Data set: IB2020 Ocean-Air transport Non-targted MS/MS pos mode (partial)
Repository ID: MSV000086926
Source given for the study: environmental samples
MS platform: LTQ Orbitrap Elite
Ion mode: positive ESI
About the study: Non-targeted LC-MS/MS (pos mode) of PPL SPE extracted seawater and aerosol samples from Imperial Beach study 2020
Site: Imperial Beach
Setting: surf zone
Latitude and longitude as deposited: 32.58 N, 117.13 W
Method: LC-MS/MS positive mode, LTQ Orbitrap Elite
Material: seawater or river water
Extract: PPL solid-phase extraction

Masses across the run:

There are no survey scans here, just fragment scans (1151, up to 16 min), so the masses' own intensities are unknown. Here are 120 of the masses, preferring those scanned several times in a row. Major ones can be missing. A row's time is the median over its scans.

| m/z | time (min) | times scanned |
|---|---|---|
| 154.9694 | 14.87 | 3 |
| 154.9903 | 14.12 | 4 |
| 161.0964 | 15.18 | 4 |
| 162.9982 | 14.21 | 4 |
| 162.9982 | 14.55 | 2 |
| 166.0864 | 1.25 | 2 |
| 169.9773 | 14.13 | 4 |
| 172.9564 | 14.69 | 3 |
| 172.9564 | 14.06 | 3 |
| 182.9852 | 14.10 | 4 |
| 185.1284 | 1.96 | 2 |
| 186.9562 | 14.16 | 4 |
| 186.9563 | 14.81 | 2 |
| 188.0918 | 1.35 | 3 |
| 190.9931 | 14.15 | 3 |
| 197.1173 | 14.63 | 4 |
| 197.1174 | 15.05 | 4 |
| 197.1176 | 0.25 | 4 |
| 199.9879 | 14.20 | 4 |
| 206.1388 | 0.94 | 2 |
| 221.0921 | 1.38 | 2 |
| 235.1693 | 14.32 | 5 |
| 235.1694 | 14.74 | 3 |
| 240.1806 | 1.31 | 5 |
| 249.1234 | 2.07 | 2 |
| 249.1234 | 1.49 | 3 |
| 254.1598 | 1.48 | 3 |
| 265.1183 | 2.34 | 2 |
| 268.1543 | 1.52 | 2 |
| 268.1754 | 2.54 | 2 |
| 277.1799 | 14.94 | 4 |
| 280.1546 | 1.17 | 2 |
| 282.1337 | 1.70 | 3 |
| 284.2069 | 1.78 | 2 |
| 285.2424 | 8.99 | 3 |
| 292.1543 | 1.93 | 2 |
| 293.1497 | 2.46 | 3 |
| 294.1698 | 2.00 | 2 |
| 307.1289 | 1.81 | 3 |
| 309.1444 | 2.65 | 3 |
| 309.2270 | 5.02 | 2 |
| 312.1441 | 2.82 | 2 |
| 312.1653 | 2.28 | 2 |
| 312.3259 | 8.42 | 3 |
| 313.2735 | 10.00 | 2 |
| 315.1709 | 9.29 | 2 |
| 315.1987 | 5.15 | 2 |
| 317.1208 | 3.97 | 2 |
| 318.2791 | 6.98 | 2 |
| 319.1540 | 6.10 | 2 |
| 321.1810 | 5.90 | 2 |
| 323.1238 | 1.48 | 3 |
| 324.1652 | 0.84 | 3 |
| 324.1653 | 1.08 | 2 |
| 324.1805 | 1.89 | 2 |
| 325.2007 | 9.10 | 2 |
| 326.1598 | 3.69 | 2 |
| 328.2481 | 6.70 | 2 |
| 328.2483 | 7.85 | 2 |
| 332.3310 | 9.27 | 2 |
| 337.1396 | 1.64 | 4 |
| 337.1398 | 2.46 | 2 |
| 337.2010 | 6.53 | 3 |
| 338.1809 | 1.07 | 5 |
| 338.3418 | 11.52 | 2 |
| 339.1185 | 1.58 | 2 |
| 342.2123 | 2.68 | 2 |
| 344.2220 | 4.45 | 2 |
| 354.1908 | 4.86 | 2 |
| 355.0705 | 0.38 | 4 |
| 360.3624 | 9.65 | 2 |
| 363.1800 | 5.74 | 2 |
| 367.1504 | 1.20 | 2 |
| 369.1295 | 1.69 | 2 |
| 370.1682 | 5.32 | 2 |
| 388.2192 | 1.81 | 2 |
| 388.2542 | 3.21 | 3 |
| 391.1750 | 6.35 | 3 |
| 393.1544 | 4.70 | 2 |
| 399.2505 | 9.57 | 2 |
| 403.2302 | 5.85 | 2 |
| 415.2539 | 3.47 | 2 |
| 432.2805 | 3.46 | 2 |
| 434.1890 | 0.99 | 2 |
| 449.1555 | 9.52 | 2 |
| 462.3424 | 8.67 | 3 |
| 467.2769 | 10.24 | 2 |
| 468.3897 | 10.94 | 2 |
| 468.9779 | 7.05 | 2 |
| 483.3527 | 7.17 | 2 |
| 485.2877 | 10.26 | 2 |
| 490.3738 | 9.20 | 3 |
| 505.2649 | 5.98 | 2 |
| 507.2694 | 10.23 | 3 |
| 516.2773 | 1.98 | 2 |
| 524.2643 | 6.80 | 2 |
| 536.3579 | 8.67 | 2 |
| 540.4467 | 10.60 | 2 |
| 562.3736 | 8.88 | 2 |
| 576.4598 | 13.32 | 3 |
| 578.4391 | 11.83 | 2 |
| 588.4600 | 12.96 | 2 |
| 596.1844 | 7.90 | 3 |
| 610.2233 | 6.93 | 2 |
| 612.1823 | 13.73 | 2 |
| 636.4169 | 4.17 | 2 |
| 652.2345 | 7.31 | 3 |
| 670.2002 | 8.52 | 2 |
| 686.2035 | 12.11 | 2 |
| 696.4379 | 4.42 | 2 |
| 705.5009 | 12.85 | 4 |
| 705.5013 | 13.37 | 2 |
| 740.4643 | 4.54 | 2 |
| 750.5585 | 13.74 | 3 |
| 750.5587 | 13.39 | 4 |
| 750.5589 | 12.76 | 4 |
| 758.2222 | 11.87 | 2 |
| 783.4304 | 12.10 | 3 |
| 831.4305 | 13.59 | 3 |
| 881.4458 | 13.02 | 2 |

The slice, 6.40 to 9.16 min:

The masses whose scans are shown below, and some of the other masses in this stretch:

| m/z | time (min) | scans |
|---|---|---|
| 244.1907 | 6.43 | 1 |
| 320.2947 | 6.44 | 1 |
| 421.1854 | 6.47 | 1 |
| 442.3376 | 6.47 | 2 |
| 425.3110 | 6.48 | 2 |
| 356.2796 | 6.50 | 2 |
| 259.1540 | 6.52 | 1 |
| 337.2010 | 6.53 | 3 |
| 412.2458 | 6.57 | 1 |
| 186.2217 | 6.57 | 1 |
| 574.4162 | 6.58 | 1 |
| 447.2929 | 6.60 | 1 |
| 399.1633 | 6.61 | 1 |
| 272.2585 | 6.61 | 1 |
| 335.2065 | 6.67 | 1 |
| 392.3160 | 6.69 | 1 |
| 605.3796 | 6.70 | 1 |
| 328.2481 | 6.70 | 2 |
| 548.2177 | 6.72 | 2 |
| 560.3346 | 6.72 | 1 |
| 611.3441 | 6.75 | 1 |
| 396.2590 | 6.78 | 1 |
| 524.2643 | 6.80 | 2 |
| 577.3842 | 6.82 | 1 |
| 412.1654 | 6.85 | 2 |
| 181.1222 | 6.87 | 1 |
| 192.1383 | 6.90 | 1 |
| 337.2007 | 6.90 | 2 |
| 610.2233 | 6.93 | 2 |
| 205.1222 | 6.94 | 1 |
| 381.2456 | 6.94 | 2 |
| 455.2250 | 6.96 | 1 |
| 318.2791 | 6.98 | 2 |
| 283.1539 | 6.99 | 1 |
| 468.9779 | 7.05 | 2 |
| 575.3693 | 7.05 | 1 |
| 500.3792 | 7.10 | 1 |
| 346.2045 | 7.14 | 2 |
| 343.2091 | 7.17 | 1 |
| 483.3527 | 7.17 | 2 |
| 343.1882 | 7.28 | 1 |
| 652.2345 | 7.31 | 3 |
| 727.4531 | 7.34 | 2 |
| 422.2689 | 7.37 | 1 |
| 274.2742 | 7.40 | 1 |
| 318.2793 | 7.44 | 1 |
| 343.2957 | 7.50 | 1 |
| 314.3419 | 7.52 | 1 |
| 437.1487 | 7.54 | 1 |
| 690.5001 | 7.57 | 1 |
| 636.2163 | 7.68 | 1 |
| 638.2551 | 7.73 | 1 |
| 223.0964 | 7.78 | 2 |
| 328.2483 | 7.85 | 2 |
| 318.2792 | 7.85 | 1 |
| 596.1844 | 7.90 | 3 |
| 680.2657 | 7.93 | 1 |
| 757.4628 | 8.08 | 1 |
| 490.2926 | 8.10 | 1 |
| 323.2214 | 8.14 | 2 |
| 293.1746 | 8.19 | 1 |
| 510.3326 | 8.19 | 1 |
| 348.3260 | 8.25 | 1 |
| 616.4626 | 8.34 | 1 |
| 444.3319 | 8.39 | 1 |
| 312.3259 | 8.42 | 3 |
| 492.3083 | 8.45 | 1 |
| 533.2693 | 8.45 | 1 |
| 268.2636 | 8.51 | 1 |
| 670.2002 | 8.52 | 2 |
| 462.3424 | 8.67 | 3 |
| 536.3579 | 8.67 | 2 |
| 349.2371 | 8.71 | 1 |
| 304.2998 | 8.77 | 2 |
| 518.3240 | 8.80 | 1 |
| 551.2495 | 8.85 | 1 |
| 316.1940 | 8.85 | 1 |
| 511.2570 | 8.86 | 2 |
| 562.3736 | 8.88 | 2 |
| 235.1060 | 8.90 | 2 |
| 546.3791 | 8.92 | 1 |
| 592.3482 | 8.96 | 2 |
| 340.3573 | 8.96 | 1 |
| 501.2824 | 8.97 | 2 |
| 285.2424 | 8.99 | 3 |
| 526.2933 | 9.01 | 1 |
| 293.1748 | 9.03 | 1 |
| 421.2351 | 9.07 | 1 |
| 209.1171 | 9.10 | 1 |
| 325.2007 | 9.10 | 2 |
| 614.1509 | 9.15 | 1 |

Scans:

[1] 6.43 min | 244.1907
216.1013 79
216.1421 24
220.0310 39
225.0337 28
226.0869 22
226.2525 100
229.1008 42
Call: Ion formula C13H26NO3+; adduct and structure open. A better scan would help confirm this.

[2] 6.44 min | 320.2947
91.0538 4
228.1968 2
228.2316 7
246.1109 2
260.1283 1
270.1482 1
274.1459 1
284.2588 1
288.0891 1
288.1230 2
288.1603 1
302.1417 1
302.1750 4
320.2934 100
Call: Tentatively benzyl-(12-hydroxydodecyl)-dimethylazanium, C[N+](C)(CCCCCCCCCCCCO)Cc1ccccc1 or a related isomer (C21H38NO, [M]+).

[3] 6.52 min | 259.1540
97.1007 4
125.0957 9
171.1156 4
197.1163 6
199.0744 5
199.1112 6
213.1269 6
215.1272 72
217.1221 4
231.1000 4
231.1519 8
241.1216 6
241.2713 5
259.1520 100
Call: Ion C13H23O5+, likely [M+H]+ of C13H22O5; structure open. A better scan would help confirm this. Confidence 0.75.
Peak formulas, by exact mass: 259.1520 precursor; 215.1272 C11H19O4+ loss of C2H4O; 197.1163 C11H17O3+ loss of C2H6O2; 125.0957 C8H13O+; 97.1007 C7H13+
Ranked candidates: 1,4,7-trioxacyclohexadecane-8,16-dione, O=C1CCCCCCCC(=O)OCCOCCO1 as [M+H]+ 44%; 9-[2-(2-hydroxyethoxy)ethoxy]-9-oxononanoic acid, O=C(O)CCCCCCCC(=O)OCCOCCO as [M+H-H2O]+ 4%; bis(2-hydroxyethyl) nonanedioate, O=C(CCCCCCCC(=O)OCCO)OCCO as [M+H-H2O]+ 3%; not listed 49%

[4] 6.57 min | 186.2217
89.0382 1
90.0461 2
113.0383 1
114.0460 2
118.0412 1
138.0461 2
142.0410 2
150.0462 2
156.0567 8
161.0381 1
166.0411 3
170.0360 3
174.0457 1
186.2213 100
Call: Not annotated.

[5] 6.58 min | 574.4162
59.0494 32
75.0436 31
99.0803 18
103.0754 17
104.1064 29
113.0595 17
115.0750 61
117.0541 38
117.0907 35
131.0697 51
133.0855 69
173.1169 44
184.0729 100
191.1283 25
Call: By mass alone: 173.1169 C9H17O3+, 133.0855 C6H13O3+, 131.0697 C6H11O3+, 117.0907 C6H13O2+, 117.0541 C5H9O3+, 115.0750 C6H11O2+, 113.0595 C6H9O2+, 104.1064 C5H14NO+, 103.0754 C5H11O2+, 99.0803 C6H11O+, 75.0436 C3H7O2+, 59.0494 C3H7O+. Possible markers: 133.0855 (polyethylene glycol unit), 104.1064 (choline).

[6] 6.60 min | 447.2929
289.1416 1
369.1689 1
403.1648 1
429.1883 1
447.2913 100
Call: Ion formula C21H44NaO8+; adduct and structure open. Another ion of the same compound would help confirm this.

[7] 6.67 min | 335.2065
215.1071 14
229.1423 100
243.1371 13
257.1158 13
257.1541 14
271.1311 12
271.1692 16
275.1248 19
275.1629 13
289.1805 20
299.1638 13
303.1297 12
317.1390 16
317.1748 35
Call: Unassigned.

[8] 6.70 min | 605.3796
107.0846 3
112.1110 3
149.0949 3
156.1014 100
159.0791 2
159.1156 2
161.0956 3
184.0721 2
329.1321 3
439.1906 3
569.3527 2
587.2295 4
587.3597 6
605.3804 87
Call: Best ion formula, uncertain: C33H53N2O8+. Confidence 0.56.
Peak formulas, by exact mass: 605.3804 precursor; 156.1014 C8H14NO2+

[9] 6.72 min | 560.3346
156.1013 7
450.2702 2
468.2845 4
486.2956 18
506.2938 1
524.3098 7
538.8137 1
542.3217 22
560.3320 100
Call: Ranked ion formulas (unconfirmed): C30H46N3O7+, score 0.09. Neutral losses: H2O to 542.3217. By mass alone: 156.1013 C8H14NO2+.

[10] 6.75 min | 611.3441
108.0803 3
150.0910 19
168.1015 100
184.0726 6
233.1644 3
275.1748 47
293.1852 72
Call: Ion formula C33H47N4O7+; adduct and structure open. Confidence 0.97. Likely class: Tetrapyrroles and derivatives. A better scan would help confirm this.
Peak formulas, by exact mass: 293.1852 C16H25N2O3+; 275.1748 C16H23N2O2+; 168.1015 C9H14NO2+; 150.0910 C9H12NO+

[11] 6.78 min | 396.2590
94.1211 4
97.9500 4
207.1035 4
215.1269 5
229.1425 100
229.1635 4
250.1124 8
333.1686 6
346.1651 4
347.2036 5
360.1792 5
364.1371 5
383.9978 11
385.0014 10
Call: Ion formula C18H38NO8+; adduct and structure open. A better scan would help confirm this.

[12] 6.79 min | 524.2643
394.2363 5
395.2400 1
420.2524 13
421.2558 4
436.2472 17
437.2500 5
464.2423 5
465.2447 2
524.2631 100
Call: Best ion formula, uncertain: C30H38NO7+. Confidence 0.69.
Peak formulas, by exact mass: 524.2631 precursor; 464.2423 C28H34NO5+ loss of C2H4O2; 436.2472 C27H34NO4+ loss of C3H4O3; 420.2524 C27H34NO3+; 394.2363 C25H32NO3+

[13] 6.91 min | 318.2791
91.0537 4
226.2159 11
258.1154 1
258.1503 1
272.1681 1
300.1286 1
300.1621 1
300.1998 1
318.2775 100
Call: Ion C21H36NO+, likely [M]+ of C21H36NO; structure open. Confidence 0.87. Likely class: Benzene and substituted derivatives.
Peak formulas, by exact mass: 318.2775 precursor; 226.2159 C14H28NO+ loss of C7H8; 91.0537 C7H7+
Ranked candidates for C21H36NO [M]+: CC(=O)CCCCCCCCCC[N+](C)(C)Cc1ccccc1 (in silico) 23%; not listed 77%

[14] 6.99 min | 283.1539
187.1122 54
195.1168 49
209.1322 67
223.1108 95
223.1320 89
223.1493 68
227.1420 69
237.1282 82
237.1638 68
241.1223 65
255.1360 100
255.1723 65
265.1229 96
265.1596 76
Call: Ion C15H23O5+, likely [M+H]+ of C15H22O5; structure open.

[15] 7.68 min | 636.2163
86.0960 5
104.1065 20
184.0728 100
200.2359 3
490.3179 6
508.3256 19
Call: Ion C34H28F2N7O4+; neutral C34H27F2N7O4, RDBE 24; structure open.
Peak formulas, by exact mass: 104.1065 C5H14NO+; 86.0960 C5H12N+

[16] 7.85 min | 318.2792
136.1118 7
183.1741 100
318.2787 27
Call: Ion formula C21H36NO+; adduct and structure open. Confidence 0.99. Likely class: Benzene and substituted derivatives.
Peak formulas, by exact mass: 318.2787 precursor; 183.1741 C12H23O+; 136.1118 C9H14N+

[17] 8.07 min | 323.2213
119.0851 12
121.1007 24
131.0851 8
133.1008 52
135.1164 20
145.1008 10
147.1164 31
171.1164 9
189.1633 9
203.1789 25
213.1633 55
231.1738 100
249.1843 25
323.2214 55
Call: Ion formula C19H31O4+; adduct and structure open. Confidence 1.00.
Peak formulas, by exact mass: 323.2214 precursor; 249.1843 C16H25O2+ loss of C3H6O2; 231.1738 C16H23O+ loss of C3H8O3; 213.1633 C16H21+; 203.1789 C15H23+; 189.1633 C14H21+; 171.1164 C13H15+; 147.1164 C11H15+; 145.1008 C11H13+; 135.1164 C10H15+; 133.1008 C10H13+; 131.0851 C10H11+; 121.1007 C9H13+; 119.0851 C9H11+

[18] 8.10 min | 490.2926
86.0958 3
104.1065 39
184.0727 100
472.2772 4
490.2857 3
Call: LPC 16:3, C24H44NO7P, [M+H]+; lysophosphatidylcholine by its class-specific fragments.
Peak formulas, by exact mass: 490.2857 precursor; 184.0727 C5H15NO4P+; 104.1065 C5H14NO+

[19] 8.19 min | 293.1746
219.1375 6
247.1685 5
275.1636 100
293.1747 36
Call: Ion C17H25O4+, likely [M+H]+ of C17H24O4; structure open. Confidence 0.86.
Peak formulas, by exact mass: 293.1747 precursor; 275.1636 C17H23O3+ loss of H2O; 247.1685 C16H23O2+ loss of CH2O2; 219.1375 C14H19O2+ loss of C3H6O2

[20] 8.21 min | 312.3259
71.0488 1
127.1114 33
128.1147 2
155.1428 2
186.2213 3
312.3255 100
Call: Ion formula C20H42NO+; adduct and structure open. Confidence 1.00.
Peak formulas, by exact mass: 312.3255 precursor; 186.2213 C12H28N+; 155.1428 C10H19O+; 127.1114 C8H15O+

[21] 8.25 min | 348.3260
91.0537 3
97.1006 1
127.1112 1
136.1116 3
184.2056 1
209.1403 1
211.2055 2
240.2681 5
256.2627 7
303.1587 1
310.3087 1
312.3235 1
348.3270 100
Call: Ion formula C23H42NO+; adduct and structure open. Confidence 1.00.
Peak formulas, by exact mass: 348.3270 precursor; 310.3087 C20H40NO+ loss of C3H2; 256.2627 C16H34NO+ loss of C7H8; 240.2681 C16H34N+; 211.2055 C14H27O+; 184.2056 C12H26N+; 136.1116 C9H14N+; 127.1112 C8H15O+; 97.1006 C7H13+; 91.0537 C7H7+

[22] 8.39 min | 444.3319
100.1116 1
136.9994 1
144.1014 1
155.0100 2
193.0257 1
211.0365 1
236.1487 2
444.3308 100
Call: [M+H]+ of LDGTS 14:1, C24H45NO6 (rule-based lipid annotation). Double-bond position and branching are not determined.
Peak formulas, by exact mass: 444.3308 precursor; 236.1487 C10H22NO5+; 144.1014 C7H14NO2+; 100.1116 C6H14N+

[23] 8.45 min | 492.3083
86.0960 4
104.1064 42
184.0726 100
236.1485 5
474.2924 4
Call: Lipid: LPC 16:2 (C24H46NO7P, [M+H]+).
Peak formulas, by exact mass: 184.0726 C5H15NO4P+; 104.1064 C5H14NO+

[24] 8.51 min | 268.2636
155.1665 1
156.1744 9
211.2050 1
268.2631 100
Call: Ion formula C17H34NO+; adduct and structure open. Confidence 1.00.
Peak formulas, by exact mass: 268.2631 precursor; 211.2050 C14H27O+ loss of C3H7N; 156.1744 C10H22N+

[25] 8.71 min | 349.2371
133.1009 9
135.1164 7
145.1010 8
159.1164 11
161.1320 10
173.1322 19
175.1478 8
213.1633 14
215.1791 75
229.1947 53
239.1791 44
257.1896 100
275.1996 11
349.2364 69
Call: Ion formula C21H33O4+; adduct and structure open. Confidence 1.00.
Peak formulas, by exact mass: 349.2364 precursor; 275.1996 C18H27O2+ loss of C3H6O2; 257.1896 C18H25O+ loss of C3H8O3; 239.1791 C18H23+; 229.1947 C17H25+; 215.1791 C16H23+; 213.1633 C16H21+; 175.1478 C13H19+; 173.1322 C13H17+; 161.1320 C12H17+; 159.1164 C12H15+; 145.1010 C11H13+; 135.1164 C10H15+; 133.1009 C10H13+

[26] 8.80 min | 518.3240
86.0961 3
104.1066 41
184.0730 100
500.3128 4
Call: Fragments are those of a lysophosphatidylcholine. Mass fits LPC 18:3, C26H48NO7P, as [M+H]+.
Peak formulas, by exact mass: 184.0730 C5H15NO4P+; 104.1066 C5H14NO+

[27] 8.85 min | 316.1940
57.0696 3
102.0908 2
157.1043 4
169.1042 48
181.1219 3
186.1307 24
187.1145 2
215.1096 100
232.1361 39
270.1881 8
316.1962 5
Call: Ion C16H30NO3S+, likely [M+H]+ of C16H29NO3S; structure open. Confidence 0.94.
Peak formulas, by exact mass: 316.1962 precursor; 270.1881 C15H28NOS+ loss of CH2O2; 232.1361 C11H22NO2S+ loss of C5H8O; 215.1096 C11H19O2S+; 186.1307 C10H20NS+; 169.1042 C10H17S+

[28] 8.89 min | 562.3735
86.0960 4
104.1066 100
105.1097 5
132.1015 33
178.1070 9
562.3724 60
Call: Tentatively LDGCC 22:6, CCC=CCC=CCC=CCC=CCC=CCC=CCCC(=O)OCC(O)COC(OCC[N+](C)(C)C)C(=O)[O-] or a related isomer (C32H51NO7, [M+H]+). Confidence 0.66.
Peak formulas, by exact mass: 562.3724 precursor; 178.1070 C7H16NO4+; 132.1015 C6H14NO2+; 104.1066 C5H14NO+

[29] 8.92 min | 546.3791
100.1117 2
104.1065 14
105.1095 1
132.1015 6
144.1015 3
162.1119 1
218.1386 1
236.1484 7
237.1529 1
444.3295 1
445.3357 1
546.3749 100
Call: Fragments are those of a lyso-DGTS or lyso-DGTA betaine lipid. Mass fits LDGTS 22:6, C32H51NO6, as [M+H]+.
Peak formulas, by exact mass: 546.3749 precursor; 444.3295 C24H46NO6+; 236.1484 C10H22NO5+; 218.1386 C10H20NO4+; 162.1119 C7H16NO3+; 144.1015 C7H14NO2+; 132.1015 C6H14NO2+; 100.1117 C6H14N+

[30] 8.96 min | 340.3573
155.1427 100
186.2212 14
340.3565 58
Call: Ion formula C22H46NO+; adduct and structure open. Confidence 1.00.
Peak formulas, by exact mass: 340.3565 precursor; 186.2212 C12H28N+; 155.1427 C10H19O+

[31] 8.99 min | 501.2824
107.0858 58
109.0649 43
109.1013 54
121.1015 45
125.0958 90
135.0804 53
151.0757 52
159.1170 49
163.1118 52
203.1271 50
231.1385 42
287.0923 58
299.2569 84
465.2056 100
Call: Best ion formula, uncertain: C27H42NaO7+. A better scan would help confirm this. Confidence 0.80.
Peak formulas, by exact mass: 299.2569 C18H35O3+; 203.1271 C10H19O4+; 163.1118 C11H15O+; 159.1170 C12H15+; 151.0757 C9H11O2+; 135.0804 C9H11O+; 125.0958 C8H13O+; 121.1015 C9H13+; 109.1013 C8H13+; 109.0649 C7H9O+; 107.0858 C8H11+

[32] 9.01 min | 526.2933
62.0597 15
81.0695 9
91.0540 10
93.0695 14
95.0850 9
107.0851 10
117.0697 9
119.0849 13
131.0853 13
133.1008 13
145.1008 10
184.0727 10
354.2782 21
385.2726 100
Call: Ion formula C27H45NO7P+; adduct and structure open. Confidence 0.99.
Peak formulas, by exact mass: 385.2726 C25H37O3+; 354.2782 C24H36NO+; 184.0727 C5H15NO4P+; 145.1008 C11H13+; 133.1008 C10H13+; 131.0853 C10H11+; 119.0849 C9H11+; 117.0697 C9H9+; 107.0851 C8H11+; 95.0850 C7H11+; 93.0695 C7H9+; 91.0540 C7H7+; 81.0695 C6H9+; 62.0597 C2H8NO+

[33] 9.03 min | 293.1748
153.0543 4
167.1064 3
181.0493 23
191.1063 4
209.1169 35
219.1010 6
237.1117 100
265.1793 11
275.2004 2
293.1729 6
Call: Ion C17H25O4+, likely [M+H]+ of C17H24O4; structure open. Confidence 0.82.
Peak formulas, by exact mass: 293.1729 precursor; 265.1793 C16H25O3+ loss of CO; 237.1117 C13H17O4+ loss of C4H8; 219.1010 C13H15O3+ loss of C4H10O; 209.1169 C12H17O3+ loss of C5H8O; 191.1063 C12H15O2+; 181.0493 C9H9O4+

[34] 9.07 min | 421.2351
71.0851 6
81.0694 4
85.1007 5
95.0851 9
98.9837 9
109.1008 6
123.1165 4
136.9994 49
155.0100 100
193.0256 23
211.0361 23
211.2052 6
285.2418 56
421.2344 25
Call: Probably LPG 14:0, C20H41O9P, as [M+H-2H2O]+. Confidence 0.75.
Peak formulas, by exact mass: 421.2344 precursor; 285.2418 C17H33O3+; 211.2052 C14H27O+; 211.0361 C6H12O6P+; 193.0256 C6H10O5P+; 155.0100 C3H8O5P+; 136.9994 C3H6O4P+; 109.1008 C8H13+; 98.9837 H4O4P+; 95.0851 C7H11+; 85.1007 C6H13+; 71.0851 C5H11+

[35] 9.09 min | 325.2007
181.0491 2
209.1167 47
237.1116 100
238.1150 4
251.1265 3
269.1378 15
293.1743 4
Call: Ion C18H29O5+, likely [M+H]+ of C18H28O5; structure open. Confidence 0.82.
Peak formulas, by exact mass: 269.1378 C14H21O5+ loss of C4H8; 237.1116 C13H17O4+ loss of C5H12O; 209.1167 C12H17O3+

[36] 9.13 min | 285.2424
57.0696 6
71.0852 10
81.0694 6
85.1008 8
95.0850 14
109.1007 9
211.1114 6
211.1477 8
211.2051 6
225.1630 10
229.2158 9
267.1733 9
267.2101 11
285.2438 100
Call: Ion formula C17H33O3+; adduct and structure open.

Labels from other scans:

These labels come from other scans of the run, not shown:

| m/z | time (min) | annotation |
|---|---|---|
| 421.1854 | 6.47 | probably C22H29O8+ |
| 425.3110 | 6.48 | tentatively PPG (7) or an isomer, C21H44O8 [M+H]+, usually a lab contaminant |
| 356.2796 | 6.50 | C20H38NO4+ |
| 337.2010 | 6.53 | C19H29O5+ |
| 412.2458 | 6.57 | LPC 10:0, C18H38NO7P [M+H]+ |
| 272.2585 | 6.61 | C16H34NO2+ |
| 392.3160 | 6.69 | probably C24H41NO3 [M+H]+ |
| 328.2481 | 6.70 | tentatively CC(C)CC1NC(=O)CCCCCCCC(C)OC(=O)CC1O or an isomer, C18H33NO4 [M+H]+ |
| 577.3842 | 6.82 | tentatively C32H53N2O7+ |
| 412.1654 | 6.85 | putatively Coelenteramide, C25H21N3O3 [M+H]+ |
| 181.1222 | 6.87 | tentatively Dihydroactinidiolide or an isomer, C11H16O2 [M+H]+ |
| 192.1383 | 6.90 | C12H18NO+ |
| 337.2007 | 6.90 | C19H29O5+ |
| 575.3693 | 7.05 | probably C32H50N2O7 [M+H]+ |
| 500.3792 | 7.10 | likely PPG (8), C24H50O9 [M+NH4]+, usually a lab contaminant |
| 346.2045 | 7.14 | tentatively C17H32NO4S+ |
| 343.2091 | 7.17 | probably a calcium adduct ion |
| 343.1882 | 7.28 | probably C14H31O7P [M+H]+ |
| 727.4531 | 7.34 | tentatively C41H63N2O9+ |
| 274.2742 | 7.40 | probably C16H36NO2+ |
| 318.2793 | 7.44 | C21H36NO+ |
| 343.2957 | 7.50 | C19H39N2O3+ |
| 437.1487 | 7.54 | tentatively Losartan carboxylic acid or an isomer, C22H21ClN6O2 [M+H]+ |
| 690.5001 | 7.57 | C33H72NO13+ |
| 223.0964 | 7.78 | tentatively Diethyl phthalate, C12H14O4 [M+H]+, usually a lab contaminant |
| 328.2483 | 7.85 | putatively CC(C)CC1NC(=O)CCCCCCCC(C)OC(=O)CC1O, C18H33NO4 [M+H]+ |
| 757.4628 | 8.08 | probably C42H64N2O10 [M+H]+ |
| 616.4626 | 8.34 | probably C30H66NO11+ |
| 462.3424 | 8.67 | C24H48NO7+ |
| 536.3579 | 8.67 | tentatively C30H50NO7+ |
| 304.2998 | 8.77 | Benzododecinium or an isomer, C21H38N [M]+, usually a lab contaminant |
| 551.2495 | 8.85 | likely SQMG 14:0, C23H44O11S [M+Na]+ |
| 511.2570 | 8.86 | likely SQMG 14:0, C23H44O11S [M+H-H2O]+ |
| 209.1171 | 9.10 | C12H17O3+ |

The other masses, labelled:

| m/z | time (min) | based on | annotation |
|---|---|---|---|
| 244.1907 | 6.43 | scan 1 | probably C13H26NO3+ |
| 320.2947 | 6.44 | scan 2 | tentatively benzyl-(12-hydroxydodecyl)-dimethylazanium or an isomer, C21H38NO [M]+, usually a lab contaminant |
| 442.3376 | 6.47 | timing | probably [M+NH4]+ of the molecule that gives 425.3110 (tentatively PPG (7) or an isomer), usually a lab contaminant |
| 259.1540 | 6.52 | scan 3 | probably C13H22O5 [M+H]+ |
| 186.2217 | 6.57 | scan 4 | unassigned |
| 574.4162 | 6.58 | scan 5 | unassigned |
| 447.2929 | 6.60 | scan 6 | probably C21H44NaO8+ |
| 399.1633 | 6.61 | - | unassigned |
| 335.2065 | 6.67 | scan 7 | unassigned |
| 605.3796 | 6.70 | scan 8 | tentatively C33H53N2O8+ |
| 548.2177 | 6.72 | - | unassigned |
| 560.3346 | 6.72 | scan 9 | unassigned |
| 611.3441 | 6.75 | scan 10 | probably C33H47N4O7+ |
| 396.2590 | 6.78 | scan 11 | probably C18H38NO8+ |
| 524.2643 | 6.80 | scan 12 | tentatively C30H38NO7+ |
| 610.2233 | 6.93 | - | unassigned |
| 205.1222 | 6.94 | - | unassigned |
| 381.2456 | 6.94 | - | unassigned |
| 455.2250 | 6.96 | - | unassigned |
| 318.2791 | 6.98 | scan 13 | probably C21H36NO [M]+ |
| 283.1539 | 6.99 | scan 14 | probably C15H22O5 [M+H]+ |
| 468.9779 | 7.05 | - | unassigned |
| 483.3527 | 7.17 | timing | probably [M+H]+ of the molecule that gives 500.3792 (likely PPG (8)), usually a lab contaminant |
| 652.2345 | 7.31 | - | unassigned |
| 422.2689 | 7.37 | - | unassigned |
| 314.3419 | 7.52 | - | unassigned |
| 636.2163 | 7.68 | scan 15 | C34H28F2N7O4+ |
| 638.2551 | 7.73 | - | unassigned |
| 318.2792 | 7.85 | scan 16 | C21H36NO+ |
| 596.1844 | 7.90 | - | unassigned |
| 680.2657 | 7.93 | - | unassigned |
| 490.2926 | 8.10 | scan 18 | LPC 16:3, C24H44NO7P [M+H]+ |
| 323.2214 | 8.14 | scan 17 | C19H31O4+ |
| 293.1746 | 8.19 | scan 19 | probably C17H24O4 [M+H]+ |
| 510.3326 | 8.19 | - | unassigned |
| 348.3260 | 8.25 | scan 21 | C23H42NO+ |
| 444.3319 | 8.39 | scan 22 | LDGTS 14:1, C24H45NO6 [M+H]+ |
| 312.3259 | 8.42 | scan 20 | C20H42NO+ |
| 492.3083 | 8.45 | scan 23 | LPC 16:2, C24H46NO7P [M+H]+ |
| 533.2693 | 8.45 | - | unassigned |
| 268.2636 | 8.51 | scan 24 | C17H34NO+ |
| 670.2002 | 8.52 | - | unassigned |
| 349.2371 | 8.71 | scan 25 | C21H33O4+ |
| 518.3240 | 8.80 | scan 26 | LPC 18:3, C26H48NO7P [M+H]+ |
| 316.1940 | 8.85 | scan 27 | probably C16H29NO3S [M+H]+ |
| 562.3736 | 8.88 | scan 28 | tentatively LDGCC 22:6 or an isomer, C32H51NO7 [M+H]+ |
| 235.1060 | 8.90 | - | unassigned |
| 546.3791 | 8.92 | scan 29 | LDGTS 22:6, C32H51NO6 [M+H]+ |
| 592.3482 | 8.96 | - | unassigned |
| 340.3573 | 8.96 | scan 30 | C22H46NO+ |
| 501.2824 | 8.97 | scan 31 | tentatively C27H42NaO7+ |
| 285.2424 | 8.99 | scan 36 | probably C17H33O3+ |
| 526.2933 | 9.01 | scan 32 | C27H45NO7P+ |
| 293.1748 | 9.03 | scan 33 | probably C17H24O4 [M+H]+ |
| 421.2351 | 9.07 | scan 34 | likely LPG 14:0, C20H41O9P [M+H-2H2O]+ |
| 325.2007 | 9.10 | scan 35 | probably C18H28O5 [M+H]+ |
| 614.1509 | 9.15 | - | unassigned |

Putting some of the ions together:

- At 6.48 min, 2 masses probably come from one molecule, tentatively PPG (7) or an isomer (C21H44O8), usually a lab contaminant: 425.3110 [M+H]+ and 442.3376 [M+NH4]+.
- At 7.10 min, 2 masses probably come from one molecule, likely PPG (8) (C24H50O9), usually a lab contaminant: 500.3792 [M+NH4]+ and 483.3527 [M+H]+.